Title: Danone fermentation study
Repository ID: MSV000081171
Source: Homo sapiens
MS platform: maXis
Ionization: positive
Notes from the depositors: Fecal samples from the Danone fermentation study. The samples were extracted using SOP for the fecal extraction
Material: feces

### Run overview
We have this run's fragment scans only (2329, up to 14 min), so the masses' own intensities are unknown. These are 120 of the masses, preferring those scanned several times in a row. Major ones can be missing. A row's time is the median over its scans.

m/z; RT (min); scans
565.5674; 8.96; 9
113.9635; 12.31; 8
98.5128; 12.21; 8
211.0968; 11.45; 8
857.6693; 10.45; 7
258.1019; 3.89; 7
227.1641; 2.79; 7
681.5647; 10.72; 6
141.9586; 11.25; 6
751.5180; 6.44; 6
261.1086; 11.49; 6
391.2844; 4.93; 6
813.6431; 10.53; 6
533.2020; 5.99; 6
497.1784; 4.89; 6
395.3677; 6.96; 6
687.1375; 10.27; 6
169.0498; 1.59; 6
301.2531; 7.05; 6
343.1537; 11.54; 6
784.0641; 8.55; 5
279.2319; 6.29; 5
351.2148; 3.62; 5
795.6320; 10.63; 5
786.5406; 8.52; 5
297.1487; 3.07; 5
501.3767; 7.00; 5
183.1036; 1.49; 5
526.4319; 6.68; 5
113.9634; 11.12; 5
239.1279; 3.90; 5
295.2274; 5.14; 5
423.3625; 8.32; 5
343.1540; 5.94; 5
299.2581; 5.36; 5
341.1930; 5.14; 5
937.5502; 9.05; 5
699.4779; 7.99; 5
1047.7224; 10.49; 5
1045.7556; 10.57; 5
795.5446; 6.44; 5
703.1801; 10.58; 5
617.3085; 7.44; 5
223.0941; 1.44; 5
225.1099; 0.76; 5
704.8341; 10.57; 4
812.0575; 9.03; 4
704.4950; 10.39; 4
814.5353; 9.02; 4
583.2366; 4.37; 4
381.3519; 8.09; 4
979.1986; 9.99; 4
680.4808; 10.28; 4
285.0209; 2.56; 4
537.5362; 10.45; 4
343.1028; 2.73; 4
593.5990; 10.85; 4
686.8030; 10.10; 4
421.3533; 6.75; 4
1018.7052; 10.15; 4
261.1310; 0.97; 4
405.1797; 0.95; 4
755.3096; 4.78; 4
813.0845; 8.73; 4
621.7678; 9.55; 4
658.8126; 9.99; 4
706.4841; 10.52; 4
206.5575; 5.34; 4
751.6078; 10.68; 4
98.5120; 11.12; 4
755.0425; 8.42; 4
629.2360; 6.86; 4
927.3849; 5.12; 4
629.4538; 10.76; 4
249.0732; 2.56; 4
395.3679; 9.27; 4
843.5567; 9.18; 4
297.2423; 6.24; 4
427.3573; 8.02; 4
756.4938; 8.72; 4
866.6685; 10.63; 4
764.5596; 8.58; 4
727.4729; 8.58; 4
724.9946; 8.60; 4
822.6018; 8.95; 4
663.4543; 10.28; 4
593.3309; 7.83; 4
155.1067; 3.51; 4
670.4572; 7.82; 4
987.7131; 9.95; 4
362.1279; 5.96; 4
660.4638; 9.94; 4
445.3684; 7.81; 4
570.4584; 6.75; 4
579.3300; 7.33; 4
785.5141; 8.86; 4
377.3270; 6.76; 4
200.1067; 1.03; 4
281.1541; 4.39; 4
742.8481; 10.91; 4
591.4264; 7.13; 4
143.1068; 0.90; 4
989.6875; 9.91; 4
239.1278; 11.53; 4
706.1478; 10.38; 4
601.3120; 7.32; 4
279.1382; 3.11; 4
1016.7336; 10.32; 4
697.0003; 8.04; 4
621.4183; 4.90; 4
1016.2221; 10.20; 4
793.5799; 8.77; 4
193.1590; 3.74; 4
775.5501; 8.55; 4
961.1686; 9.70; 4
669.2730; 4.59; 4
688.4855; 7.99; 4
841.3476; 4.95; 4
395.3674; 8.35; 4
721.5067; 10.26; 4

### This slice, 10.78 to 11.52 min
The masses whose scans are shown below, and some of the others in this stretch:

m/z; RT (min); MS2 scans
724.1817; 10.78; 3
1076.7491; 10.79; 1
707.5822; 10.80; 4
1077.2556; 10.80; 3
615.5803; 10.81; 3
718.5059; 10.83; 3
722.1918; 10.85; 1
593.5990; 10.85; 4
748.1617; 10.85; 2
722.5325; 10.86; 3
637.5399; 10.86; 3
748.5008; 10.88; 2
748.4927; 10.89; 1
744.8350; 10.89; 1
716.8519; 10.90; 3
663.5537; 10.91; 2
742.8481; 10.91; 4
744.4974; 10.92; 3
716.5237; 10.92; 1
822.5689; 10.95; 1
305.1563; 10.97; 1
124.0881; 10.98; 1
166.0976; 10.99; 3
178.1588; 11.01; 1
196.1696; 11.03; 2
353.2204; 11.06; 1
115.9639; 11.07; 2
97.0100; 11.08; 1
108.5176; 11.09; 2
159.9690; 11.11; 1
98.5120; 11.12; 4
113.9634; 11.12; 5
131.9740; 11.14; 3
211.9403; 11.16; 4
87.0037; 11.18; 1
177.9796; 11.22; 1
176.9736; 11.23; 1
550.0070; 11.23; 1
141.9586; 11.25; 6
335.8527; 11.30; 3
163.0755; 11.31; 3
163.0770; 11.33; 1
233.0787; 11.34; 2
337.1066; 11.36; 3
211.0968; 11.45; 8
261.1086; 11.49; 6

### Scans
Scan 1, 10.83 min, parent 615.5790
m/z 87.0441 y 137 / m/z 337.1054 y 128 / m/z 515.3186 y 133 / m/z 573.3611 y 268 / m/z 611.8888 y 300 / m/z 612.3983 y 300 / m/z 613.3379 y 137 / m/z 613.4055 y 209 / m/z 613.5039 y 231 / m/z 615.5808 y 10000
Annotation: Tentative composition C38H76N2NaO2+. Another ion of the same compound would help confirm this.

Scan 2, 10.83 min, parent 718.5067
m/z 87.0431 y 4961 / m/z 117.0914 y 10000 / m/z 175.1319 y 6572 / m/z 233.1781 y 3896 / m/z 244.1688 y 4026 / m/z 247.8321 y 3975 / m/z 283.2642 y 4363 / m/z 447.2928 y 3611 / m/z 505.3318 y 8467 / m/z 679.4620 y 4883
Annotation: Low-mass fragments fit 117.0914 C6H13O2+, 87.0431 C4H7O2+. No confident formula. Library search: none.

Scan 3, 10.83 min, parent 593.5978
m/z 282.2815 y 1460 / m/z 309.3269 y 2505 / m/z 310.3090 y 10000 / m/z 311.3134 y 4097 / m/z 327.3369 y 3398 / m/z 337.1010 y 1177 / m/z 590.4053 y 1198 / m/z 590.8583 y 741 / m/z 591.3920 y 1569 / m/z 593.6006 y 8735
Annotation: Tentatively CCCCCCCCCCCCCCCCCC(=O)NCCNC(=O)CCCCCCCCCCCCCCCCC or a related isomer (C38H76N2O2, [M+H]+).
Peak assignments:
  309.3269 C20H41N2+
  310.3090 C20H40NO+
  327.3369 C20H43N2O+
  593.6006 C38H77N2O2+ precursor

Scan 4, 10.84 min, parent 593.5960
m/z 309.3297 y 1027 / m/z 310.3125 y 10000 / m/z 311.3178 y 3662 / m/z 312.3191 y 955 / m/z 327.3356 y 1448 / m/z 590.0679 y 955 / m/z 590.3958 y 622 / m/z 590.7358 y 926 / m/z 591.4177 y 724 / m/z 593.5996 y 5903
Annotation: Tentative composition C38H77N2O2+.

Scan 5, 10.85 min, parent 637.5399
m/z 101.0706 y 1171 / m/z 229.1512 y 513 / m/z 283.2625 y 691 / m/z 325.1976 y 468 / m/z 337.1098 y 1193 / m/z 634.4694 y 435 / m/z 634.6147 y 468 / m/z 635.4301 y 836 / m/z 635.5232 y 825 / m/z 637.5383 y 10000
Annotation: Reads as inorganic or metal-containing ion. A better scan would help confirm this.

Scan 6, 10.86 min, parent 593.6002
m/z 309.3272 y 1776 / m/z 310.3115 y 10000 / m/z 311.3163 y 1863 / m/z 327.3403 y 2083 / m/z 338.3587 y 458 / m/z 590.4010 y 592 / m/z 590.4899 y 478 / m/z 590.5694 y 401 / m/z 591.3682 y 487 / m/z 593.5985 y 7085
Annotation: Tentatively CCCCCCCCCCCCCCCCCC(=O)NCCNC(=O)CCCCCCCCCCCCCCCCC or a related isomer (C38H76N2O2, [M+H]+). A better scan would help confirm this.
Peak assignments:
  309.3272 C20H41N2+
  310.3115 C20H40NO+
  593.5985 C38H77N2O2+ precursor

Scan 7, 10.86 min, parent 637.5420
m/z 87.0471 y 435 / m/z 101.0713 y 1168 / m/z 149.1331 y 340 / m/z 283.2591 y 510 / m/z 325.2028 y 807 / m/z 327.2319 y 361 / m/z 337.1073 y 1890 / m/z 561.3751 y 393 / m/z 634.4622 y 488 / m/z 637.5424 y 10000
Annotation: Reads as inorganic or metal-containing ion. A better scan would help confirm this.

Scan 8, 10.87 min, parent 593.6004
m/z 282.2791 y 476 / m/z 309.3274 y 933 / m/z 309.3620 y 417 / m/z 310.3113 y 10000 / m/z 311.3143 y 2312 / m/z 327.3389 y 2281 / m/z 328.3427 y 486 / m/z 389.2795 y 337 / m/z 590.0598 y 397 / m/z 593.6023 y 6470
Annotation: Tentative formulas, best first: C38H77N2O2+ 0.25. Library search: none.

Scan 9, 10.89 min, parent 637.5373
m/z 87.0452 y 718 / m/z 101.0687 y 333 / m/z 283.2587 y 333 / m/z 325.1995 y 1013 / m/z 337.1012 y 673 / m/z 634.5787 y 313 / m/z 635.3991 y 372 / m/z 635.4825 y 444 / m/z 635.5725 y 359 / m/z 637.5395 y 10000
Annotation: Reads as inorganic or metal-containing ion. A better scan would help confirm this.

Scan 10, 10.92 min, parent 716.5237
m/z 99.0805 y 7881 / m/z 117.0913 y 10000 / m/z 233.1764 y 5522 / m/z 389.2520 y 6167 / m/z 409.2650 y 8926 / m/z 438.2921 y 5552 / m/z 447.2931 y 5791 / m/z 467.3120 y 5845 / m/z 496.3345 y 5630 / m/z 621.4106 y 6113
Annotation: Low-mass fragments fit 117.0913 C6H13O2+, 99.0805 C6H11O+. No confident formula. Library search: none.

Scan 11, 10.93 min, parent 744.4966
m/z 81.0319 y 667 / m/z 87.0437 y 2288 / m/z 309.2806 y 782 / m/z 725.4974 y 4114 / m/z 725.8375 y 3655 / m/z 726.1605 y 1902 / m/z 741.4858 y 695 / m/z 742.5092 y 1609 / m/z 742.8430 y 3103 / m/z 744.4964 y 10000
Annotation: Low-mass fragments fit 87.0437 C4H7O2+. No confident formula. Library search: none.

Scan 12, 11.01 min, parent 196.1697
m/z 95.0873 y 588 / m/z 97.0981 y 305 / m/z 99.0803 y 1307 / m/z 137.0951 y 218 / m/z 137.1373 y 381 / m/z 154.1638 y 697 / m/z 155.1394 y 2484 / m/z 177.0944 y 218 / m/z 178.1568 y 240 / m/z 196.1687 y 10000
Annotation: Tentative composition C12H22NO+. A better scan would help confirm this.

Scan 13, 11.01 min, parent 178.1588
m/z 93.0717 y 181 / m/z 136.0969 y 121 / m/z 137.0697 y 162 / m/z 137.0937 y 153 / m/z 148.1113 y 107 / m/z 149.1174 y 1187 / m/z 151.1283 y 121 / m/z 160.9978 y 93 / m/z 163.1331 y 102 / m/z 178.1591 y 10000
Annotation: Tentative composition C12H20N+.

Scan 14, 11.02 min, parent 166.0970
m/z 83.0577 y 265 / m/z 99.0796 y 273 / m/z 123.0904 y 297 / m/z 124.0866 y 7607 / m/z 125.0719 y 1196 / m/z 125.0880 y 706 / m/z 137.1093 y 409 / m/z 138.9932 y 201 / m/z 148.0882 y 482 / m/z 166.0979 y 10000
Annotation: C8H12N3O+; most likely C8H11N3O as [M+H]+. No structure assigned. Class: Organonitrogen compounds. A better scan would help confirm this.
Peak assignments:
  124.0866 C6H10N3+ loss of C2H2O
  166.0979 C8H12N3O+ precursor

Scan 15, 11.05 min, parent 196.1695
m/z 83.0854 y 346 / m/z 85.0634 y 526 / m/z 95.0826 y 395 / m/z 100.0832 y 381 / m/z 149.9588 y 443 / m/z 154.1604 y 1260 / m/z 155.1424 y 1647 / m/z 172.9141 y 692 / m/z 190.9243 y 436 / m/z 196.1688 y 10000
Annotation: Ion formula C12H22NO+; adduct and structure open.

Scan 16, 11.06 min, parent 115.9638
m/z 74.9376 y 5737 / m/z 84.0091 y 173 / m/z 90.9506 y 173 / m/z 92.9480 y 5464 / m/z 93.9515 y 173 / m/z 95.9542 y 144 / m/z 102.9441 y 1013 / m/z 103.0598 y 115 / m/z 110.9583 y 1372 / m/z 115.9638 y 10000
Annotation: Reads as inorganic or metal-containing ion.

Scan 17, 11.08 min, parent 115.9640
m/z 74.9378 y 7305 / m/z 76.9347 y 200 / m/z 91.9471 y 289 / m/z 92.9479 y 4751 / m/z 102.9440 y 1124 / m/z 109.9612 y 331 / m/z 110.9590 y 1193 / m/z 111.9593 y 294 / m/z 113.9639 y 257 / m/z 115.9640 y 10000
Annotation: Reads as inorganic or metal-containing ion.

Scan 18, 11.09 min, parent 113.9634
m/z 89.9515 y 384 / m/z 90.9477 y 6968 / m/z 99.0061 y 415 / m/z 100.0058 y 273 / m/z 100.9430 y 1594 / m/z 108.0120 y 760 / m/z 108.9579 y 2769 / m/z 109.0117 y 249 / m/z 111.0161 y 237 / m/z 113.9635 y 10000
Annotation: Reads as inorganic or metal-containing ion.

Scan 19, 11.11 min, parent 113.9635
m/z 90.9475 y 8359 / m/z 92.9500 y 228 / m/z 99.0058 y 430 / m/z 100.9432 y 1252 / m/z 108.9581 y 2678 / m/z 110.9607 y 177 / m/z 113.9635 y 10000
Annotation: Reads as inorganic or metal-containing ion.

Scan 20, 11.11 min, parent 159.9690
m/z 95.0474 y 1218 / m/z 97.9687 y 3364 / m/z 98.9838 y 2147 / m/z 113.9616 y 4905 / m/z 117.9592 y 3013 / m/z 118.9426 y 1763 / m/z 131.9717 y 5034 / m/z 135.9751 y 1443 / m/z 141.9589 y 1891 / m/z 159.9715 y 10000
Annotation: Reads as inorganic or metal-containing ion.

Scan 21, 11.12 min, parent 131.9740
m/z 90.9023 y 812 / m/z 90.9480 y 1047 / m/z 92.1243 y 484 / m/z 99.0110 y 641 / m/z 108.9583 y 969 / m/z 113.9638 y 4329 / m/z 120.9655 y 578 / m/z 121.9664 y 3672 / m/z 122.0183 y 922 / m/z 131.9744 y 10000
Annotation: Reads as inorganic or metal-containing ion.

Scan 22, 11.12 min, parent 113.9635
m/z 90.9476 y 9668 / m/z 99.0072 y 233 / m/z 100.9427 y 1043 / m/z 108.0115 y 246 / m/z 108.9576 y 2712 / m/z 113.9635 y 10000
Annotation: Reads as inorganic or metal-containing ion.

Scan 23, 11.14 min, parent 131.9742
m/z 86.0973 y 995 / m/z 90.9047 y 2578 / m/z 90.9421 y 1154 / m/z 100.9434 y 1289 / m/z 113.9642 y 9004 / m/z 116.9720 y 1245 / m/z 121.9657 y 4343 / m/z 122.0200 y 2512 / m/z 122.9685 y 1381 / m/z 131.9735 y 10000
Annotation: Reads as inorganic or metal-containing ion.

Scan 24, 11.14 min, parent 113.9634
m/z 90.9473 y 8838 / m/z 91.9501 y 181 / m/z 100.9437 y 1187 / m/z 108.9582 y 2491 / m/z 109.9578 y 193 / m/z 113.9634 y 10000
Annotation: Reads as inorganic or metal-containing ion.

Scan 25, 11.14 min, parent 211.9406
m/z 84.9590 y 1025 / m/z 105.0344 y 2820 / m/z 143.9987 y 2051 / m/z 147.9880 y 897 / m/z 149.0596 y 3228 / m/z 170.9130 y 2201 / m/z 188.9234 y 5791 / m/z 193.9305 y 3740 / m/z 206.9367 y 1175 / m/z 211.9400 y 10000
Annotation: Reads as inorganic or metal-containing ion.

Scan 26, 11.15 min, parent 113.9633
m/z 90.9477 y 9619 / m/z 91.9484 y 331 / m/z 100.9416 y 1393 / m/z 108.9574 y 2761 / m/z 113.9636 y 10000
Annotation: Reads as inorganic or metal-containing ion.

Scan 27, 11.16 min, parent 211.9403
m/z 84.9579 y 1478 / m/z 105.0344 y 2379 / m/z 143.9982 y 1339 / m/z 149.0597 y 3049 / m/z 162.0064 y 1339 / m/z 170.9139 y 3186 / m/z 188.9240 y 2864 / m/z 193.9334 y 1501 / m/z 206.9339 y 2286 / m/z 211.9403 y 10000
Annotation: Reads as inorganic or metal-containing ion.

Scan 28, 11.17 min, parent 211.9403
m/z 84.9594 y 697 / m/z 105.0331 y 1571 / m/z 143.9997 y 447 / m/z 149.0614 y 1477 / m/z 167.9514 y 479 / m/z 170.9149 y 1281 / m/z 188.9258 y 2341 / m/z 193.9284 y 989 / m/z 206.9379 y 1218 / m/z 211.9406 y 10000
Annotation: Reads as inorganic or metal-containing ion.

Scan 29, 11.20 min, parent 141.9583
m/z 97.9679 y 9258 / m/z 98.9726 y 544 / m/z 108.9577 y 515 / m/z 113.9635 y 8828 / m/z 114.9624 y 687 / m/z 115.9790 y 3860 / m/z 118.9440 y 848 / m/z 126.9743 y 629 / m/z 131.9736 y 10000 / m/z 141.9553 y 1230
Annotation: Reads as inorganic or metal-containing ion.

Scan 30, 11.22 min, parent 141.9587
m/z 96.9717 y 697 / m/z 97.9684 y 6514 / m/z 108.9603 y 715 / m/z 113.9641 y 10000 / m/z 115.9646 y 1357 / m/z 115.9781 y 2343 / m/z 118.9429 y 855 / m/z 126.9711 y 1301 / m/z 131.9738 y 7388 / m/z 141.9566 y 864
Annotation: Reads as inorganic or metal-containing ion.

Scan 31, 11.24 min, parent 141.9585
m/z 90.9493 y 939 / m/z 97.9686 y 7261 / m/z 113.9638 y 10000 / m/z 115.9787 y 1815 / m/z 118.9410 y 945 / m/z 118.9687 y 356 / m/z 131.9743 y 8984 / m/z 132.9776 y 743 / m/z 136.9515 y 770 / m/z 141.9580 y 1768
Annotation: Reads as inorganic or metal-containing ion.

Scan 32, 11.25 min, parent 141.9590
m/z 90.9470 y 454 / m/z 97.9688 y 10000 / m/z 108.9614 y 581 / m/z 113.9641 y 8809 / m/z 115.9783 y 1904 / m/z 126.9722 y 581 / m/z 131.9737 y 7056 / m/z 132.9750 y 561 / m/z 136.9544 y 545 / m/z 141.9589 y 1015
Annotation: Reads as inorganic or metal-containing ion.

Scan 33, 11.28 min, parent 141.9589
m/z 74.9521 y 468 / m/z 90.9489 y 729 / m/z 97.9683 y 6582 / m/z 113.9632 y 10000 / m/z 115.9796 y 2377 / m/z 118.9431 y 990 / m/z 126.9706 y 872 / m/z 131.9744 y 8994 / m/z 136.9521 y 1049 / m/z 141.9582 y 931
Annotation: Reads as inorganic or metal-containing ion.

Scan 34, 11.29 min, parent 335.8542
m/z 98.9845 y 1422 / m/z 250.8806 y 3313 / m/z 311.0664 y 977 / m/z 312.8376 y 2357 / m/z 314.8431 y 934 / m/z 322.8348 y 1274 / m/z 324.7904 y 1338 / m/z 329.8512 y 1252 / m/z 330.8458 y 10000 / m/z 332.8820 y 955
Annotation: Reads as inorganic or metal-containing ion.

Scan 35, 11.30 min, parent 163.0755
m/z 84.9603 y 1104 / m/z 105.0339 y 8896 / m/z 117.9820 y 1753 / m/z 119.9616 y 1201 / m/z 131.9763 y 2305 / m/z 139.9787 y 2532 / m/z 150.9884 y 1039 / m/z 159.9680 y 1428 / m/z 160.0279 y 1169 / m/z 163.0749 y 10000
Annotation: C10H11O2+; most likely C10H10O2 as [M+H]+. No structure assigned.

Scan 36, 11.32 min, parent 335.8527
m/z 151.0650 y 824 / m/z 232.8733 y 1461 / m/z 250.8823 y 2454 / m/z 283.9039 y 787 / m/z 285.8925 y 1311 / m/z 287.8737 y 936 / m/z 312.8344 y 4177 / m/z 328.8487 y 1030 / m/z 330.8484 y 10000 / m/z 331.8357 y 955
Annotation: Reads as inorganic or metal-containing ion.

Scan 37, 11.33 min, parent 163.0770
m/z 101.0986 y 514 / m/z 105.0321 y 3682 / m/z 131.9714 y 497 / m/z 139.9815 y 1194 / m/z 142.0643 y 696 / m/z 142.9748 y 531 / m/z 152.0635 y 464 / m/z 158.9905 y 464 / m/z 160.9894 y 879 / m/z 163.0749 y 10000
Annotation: No confident formula. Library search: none.

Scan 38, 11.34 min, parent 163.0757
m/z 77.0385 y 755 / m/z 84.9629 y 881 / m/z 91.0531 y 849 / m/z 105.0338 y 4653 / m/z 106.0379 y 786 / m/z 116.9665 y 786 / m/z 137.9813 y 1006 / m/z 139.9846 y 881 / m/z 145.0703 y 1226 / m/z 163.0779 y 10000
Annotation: Low-mass fragments fit 77.0385 C6H5+. Tentative formulas, best first: C10H11O2+ 0.19. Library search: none.

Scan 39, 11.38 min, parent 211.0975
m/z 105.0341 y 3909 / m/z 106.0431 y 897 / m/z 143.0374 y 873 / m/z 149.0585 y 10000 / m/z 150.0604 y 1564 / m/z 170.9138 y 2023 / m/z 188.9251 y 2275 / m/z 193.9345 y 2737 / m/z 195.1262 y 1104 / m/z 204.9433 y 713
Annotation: Tentative composition C11H15O4+. A better scan would help confirm this.

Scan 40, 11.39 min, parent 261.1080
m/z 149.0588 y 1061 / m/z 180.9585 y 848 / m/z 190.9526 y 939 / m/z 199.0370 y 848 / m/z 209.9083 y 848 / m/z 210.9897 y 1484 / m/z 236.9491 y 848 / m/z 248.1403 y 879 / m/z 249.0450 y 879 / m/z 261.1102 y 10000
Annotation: Tentative composition C13H18NaO4+. Another ion of the same compound would help confirm this.

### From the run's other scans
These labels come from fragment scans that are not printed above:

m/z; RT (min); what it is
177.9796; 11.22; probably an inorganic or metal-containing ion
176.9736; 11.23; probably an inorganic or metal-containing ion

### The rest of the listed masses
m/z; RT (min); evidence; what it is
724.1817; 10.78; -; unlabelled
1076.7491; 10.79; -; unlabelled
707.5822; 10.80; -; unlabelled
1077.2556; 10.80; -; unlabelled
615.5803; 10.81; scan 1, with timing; probably [M+Na]+ of the molecule that gives 593.5990 (C38H76N2O2), usually a lab contaminant
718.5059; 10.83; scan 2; unlabelled
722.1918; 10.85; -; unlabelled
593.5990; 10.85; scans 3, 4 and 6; tentatively CCCCCCCCCCCCCCCCCC(=O)NCCNC(=O)CCCCCCCCCCCCCCCCC or an isomer, C38H76N2O2 [M+H]+, usually a lab contaminant
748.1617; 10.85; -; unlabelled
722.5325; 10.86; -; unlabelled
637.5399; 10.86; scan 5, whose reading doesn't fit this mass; unlabelled
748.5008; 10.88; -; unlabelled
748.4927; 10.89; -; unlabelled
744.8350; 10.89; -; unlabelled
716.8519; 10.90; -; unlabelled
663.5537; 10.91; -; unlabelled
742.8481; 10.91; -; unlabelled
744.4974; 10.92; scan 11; unlabelled
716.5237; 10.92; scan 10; unlabelled
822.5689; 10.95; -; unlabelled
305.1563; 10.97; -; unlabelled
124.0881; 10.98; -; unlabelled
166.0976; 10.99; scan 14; probably C8H11N3O [M+H]+
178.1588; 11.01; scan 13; tentatively C12H20N+
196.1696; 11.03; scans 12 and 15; tentatively C12H22NO+
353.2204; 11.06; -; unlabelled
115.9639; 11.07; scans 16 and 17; probably an inorganic or metal-containing ion
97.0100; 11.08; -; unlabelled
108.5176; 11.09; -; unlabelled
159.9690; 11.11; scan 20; probably an inorganic or metal-containing ion
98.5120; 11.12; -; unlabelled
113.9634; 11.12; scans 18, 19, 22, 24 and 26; probably an inorganic or metal-containing ion
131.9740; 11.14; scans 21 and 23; probably an inorganic or metal-containing ion
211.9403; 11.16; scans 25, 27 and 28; probably an inorganic or metal-containing ion
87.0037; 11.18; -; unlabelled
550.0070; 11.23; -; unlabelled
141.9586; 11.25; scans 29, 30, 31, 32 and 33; probably an inorganic or metal-containing ion
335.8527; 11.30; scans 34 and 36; probably an inorganic or metal-containing ion
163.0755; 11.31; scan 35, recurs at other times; probably C10H10O2 [M+H]+ (perhaps background, or a peak's tail)
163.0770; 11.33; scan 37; unlabelled
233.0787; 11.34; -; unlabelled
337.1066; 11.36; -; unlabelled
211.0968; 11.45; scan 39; tentatively C11H15O4+
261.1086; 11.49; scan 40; tentatively C13H18NaO4+

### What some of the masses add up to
- At 10.85 min, 2 masses probably come from one molecule, tentatively CCCCCCCCCCCCCCCCCC(=O)NCCNC(=O)CCCCCCCCCCCCCCCCC or an isomer (C38H76N2O2), usually a lab contaminant: 593.5990 [M+H]+ and 615.5803 [M+Na]+.